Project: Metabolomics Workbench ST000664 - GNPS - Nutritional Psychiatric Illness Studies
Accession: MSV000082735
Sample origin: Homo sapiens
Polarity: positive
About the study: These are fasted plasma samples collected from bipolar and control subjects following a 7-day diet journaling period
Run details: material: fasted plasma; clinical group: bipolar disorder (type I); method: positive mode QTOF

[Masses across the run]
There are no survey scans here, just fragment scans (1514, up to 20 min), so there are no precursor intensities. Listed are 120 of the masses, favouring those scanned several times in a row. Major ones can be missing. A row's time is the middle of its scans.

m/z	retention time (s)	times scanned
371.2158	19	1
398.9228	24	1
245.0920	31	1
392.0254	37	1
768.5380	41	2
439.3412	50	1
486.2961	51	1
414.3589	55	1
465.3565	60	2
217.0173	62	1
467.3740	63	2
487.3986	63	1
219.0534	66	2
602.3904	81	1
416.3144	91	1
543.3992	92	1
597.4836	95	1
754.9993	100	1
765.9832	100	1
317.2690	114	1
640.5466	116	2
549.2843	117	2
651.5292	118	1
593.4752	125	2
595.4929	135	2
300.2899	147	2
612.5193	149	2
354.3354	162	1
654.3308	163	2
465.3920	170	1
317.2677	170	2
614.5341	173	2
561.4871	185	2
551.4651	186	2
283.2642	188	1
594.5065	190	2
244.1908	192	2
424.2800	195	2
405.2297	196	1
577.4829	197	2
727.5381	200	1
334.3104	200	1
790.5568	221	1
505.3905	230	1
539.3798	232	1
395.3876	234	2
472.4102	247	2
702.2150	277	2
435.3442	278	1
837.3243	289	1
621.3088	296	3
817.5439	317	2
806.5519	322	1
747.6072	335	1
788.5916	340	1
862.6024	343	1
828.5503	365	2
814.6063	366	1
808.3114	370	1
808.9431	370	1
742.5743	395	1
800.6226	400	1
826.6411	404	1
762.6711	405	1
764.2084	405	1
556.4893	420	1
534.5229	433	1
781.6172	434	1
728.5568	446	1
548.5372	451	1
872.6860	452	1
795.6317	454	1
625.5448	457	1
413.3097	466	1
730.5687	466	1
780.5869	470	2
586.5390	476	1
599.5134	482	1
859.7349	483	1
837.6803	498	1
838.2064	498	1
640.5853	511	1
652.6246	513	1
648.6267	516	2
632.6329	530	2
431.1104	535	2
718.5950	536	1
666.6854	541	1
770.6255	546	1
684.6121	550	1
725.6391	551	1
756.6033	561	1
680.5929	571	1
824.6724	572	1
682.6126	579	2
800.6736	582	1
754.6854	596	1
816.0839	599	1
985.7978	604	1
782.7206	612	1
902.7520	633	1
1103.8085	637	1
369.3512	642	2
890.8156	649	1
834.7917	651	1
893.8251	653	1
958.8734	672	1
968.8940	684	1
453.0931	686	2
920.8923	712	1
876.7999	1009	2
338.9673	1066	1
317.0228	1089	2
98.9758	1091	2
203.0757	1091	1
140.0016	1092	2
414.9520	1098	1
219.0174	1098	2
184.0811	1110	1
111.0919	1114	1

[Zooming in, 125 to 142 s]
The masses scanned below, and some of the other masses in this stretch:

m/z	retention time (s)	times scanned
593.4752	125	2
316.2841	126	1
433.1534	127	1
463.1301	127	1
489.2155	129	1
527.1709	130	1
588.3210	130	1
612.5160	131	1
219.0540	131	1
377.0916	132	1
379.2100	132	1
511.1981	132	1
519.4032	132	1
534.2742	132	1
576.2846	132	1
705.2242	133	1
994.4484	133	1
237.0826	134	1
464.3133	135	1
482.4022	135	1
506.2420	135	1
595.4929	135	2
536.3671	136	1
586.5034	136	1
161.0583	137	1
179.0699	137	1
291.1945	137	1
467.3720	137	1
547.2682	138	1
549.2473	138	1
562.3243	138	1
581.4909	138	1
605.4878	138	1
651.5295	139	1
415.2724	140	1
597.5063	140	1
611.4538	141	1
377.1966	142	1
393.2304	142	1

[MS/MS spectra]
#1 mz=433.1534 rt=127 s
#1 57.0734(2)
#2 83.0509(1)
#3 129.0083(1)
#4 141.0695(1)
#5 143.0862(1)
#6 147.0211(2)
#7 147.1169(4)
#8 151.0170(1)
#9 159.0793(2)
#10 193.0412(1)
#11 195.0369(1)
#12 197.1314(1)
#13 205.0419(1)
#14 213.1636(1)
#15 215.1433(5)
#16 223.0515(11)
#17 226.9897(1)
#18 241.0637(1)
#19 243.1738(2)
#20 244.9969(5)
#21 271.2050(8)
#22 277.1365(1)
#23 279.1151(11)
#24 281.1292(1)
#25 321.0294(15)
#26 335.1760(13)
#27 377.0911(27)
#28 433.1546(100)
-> Mass differences fit C4H8 to 377.0911. By mass alone: 147.1169 C11H15+. No formula scored well. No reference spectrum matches.

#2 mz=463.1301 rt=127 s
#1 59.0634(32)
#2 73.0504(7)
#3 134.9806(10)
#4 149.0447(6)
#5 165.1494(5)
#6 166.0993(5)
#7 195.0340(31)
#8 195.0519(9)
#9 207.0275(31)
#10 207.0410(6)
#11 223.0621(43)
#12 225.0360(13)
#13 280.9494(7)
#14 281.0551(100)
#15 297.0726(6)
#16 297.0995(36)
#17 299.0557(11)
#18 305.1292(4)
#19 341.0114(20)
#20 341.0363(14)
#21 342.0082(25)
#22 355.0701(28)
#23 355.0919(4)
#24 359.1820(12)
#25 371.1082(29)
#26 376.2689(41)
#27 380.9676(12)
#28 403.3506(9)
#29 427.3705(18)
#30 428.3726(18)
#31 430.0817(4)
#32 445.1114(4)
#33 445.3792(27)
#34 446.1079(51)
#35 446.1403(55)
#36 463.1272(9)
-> Reads as siloxane background ion.

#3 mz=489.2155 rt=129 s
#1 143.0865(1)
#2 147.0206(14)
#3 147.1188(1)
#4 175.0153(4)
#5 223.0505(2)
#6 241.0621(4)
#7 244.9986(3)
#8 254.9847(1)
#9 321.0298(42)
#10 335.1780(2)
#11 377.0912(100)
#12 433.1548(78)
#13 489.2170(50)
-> Mass differences fit C4H8 to 433.1548. Ion formula probably C23H39O7P2+. Another ion of the same compound would help confirm this.

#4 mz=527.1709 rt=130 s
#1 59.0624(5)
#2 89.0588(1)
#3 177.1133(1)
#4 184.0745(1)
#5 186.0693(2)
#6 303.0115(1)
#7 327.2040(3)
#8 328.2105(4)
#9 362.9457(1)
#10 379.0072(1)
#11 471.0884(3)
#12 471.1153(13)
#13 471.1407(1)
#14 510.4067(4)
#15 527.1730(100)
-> Ion formula probably C23H38KO7P2+. Another ion of the same compound would help confirm this.

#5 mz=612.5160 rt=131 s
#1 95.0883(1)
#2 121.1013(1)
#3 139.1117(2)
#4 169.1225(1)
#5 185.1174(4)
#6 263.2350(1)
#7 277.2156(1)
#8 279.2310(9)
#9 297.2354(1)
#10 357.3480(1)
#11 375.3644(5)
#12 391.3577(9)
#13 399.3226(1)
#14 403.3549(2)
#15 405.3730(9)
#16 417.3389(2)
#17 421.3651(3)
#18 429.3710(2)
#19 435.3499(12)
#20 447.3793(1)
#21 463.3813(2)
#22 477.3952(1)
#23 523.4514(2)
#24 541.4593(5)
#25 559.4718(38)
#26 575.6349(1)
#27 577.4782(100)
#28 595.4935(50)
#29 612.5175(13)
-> Mass differences fit NH3 to 595.4935. Peaks explained: 595.4935 C36H67O6+, 559.4718 C36H63O4+. C36H70NO6+; most likely C36H66O6 as [M+NH4]+. No structure assigned.

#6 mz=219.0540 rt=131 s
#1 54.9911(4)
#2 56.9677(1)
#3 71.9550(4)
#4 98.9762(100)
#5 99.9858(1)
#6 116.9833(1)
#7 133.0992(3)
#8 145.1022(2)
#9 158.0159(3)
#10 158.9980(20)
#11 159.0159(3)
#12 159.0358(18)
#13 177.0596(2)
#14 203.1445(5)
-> Reads as metal adduct ion.

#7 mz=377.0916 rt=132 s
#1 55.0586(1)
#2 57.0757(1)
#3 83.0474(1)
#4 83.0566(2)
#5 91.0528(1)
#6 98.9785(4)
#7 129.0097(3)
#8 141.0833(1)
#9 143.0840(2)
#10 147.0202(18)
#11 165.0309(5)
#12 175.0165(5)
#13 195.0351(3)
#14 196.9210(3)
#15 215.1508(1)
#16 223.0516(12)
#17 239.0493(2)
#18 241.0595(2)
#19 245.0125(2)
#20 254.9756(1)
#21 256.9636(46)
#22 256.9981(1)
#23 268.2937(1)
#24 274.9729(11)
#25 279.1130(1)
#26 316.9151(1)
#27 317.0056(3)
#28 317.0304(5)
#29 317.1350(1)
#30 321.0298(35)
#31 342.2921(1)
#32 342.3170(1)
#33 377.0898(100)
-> Likely iron adduct ion: FeC17H23NO5+.

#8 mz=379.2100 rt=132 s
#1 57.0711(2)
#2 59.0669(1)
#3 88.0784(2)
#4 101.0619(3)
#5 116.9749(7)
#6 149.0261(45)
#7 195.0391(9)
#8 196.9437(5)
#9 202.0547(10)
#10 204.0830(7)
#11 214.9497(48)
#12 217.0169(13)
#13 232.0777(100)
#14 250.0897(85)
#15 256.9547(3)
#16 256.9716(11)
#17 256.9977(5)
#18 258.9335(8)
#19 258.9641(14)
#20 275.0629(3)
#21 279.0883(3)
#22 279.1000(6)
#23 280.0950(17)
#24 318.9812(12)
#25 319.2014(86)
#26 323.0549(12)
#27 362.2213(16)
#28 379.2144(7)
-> Ion formula probably C21H31O6+. This scan alone may not settle the call. Much of the strong signal is not assigned to this ion.

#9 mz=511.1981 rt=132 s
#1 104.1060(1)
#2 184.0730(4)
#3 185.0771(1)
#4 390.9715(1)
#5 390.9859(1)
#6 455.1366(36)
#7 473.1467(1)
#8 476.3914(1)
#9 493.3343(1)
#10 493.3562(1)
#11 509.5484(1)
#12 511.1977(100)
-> Mass differences fit C4H8 to 455.1366. C23H38NaO7P2+; most likely C23H38O7P2 as [M+Na]+. No structure assigned. Another ion of the same compound would help confirm this.

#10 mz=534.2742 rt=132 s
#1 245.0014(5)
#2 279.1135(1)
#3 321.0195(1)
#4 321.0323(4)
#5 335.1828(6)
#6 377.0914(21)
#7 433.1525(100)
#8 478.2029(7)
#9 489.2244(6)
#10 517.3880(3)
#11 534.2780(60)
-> Candidate ion formulas, none certain: C29H41KN3O4+ 0.50. The first would be C29H41N3O4 as [M+K]+. Assuming C29H41KN3O4+: assigned ions: 433.1525 C23H26KN2O4+, 377.0914 C19H18KN2O4+. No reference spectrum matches.

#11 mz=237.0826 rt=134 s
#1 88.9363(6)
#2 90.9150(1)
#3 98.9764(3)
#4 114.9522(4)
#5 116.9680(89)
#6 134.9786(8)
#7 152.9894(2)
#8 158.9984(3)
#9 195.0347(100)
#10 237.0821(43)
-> Reads as inorganic or metal-containing ion.

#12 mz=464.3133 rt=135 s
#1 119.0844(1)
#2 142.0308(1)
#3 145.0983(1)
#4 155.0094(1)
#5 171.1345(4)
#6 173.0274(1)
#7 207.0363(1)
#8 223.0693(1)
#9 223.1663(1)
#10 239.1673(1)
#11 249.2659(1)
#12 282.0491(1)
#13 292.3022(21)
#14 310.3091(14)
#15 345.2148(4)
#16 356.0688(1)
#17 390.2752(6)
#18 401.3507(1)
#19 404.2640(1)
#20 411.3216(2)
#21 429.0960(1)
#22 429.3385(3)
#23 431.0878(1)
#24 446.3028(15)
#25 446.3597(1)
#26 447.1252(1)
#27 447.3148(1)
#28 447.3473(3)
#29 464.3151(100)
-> Peaks explained: 446.3028 C23H45NO5P+, 292.3022 C20H38N+. Likely the lipid LPE O-18:2 (C23H46NO6P, [M+H]+).

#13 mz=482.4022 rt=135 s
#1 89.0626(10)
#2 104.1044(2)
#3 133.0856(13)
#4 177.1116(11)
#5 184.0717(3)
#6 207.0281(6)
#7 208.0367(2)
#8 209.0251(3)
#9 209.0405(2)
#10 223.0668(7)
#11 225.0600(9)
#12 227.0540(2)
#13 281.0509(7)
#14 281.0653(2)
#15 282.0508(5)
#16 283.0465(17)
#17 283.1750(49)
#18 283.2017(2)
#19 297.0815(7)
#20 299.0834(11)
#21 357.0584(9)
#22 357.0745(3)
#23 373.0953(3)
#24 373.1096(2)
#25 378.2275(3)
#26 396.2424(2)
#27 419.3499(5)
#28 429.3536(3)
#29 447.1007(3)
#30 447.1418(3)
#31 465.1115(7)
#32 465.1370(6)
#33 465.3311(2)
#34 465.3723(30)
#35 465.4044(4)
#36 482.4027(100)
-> The ion is C25H56NO7+. This scan alone may not settle the call.

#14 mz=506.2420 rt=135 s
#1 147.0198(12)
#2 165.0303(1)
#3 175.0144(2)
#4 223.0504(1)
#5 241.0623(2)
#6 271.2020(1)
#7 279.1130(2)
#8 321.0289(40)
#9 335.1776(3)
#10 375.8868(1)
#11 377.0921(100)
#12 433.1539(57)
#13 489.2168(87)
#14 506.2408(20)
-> Comes out with scan 9, and the two masses fit one molecule, C23H38O7P2, as [M+Na]+ there and [M+NH4]+ here. The ion is then C23H42NO7P2+.
Ranked candidates for C23H38O7P2 [M+NH4]+: CC(C)(C)c1cc(C(C)(C)C)c(OP2OCC3(CO2)COP(=O)(O)OC3)c(C(C)(C)C)c1 (in silico) 18%; something else 82%

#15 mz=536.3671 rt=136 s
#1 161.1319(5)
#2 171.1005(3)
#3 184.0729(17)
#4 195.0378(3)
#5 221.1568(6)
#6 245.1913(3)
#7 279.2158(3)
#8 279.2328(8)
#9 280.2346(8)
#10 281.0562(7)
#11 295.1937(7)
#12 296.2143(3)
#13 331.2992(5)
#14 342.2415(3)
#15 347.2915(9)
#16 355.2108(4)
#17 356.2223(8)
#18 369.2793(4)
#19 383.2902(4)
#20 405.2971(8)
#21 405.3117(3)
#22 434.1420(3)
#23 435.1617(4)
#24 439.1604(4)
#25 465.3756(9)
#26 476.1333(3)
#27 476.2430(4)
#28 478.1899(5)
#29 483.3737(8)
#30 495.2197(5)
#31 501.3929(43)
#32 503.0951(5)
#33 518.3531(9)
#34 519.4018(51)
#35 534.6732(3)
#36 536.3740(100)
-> The ion is C27H55NO7P+. This scan alone may not settle the call.

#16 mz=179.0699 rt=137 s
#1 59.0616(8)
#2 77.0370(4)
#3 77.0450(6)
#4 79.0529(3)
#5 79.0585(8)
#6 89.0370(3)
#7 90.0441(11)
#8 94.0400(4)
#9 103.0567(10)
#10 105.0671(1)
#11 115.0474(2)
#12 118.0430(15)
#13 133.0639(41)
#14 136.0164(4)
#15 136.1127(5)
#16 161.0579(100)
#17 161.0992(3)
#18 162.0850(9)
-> Ion formula probably C10H11O3+. May be an in-source fragment.

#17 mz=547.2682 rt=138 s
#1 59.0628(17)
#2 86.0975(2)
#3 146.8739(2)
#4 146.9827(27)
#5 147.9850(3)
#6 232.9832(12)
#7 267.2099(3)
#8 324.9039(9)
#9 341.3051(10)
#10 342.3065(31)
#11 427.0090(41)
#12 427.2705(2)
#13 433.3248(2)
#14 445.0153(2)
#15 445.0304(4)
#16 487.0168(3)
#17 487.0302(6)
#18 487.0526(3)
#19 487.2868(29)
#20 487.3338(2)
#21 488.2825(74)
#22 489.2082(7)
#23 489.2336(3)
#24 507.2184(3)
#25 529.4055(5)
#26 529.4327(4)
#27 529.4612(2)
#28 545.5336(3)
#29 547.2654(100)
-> Ion formula probably C25H45N2O7P2+. Another ion of the same compound would help confirm this.

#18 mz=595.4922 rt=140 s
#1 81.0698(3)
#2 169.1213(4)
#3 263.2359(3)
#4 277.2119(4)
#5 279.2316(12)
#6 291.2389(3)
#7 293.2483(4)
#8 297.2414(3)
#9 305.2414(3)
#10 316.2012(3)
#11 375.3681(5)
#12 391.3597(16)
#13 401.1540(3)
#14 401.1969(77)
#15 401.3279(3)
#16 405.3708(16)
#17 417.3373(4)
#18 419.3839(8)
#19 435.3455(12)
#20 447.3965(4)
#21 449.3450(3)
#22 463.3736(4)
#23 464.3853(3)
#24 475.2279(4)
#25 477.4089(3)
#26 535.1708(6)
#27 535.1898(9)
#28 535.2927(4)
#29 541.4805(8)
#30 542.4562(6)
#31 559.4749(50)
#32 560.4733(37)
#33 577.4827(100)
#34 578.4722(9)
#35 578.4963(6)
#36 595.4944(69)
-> Appears at about the same time as scan 5, and the two masses fit one molecule, C36H66O6, as [M+NH4]+ there and [M+H]+ here. That would make the ion C36H67O6+.
Ranked candidates for C36H66O6 [M+H]+: CCCCCCC(O)CC=CCCCCCCC(C(=O)O)C(=CCC(O)CCCCCC)CCCCCCCC(=O)O 4%; CCCCCCC(O)CC=CCCCCCCC(C(=O)O)C(=CCCCCCCCCO)CCCCCCCC(=O)O 3%; something else 93%

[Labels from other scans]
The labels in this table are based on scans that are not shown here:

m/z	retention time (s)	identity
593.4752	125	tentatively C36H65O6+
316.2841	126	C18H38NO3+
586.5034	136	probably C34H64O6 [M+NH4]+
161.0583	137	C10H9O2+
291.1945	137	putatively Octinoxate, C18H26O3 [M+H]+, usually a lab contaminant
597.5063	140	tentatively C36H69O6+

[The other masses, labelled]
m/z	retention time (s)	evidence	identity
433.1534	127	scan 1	unlabelled
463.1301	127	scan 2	probably a siloxane background ion
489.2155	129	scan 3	tentatively C23H39O7P2+
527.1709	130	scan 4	tentatively C23H38KO7P2+
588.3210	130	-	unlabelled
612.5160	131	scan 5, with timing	probably [M+NH4]+ of the molecule that gives 595.4929 (C36H66O6)
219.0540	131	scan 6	probably a metal adduct ion
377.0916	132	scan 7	probably an iron adduct ion
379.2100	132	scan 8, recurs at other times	tentatively C21H31O6+ (the spectrum may be mixed) (perhaps background, or a peak's tail)
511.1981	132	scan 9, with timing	probably [M+Na]+ of the molecule that gives 506.2420 (C23H38O7P2)
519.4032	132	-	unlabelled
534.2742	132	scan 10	unlabelled
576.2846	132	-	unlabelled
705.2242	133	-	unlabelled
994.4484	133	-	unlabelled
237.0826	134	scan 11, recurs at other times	probably an inorganic or metal-containing ion (perhaps background, or a peak's tail)
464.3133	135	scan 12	likely LPE O-18:2, C23H46NO6P [M+H]+
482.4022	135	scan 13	probably C25H56NO7+
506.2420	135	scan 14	probably C23H38O7P2 [M+NH4]+
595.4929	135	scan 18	probably C36H66O6 [M+H]+
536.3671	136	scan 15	probably C27H55NO7P+
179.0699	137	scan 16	tentatively C10H11O3+
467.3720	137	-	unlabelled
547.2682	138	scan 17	tentatively C25H45N2O7P2+
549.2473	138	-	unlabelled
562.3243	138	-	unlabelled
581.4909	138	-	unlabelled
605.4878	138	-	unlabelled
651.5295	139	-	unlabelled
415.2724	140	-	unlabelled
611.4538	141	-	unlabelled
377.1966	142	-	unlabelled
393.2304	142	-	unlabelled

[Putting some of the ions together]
- At 135 s, 2 masses probably come from one molecule, C23H38O7P2: 506.2420 [M+NH4]+ and 511.1981 [M+Na]+.
- At 135 s, 2 masses probably come from one molecule, C36H66O6: 595.4929 [M+H]+ and 612.5160 [M+NH4]+.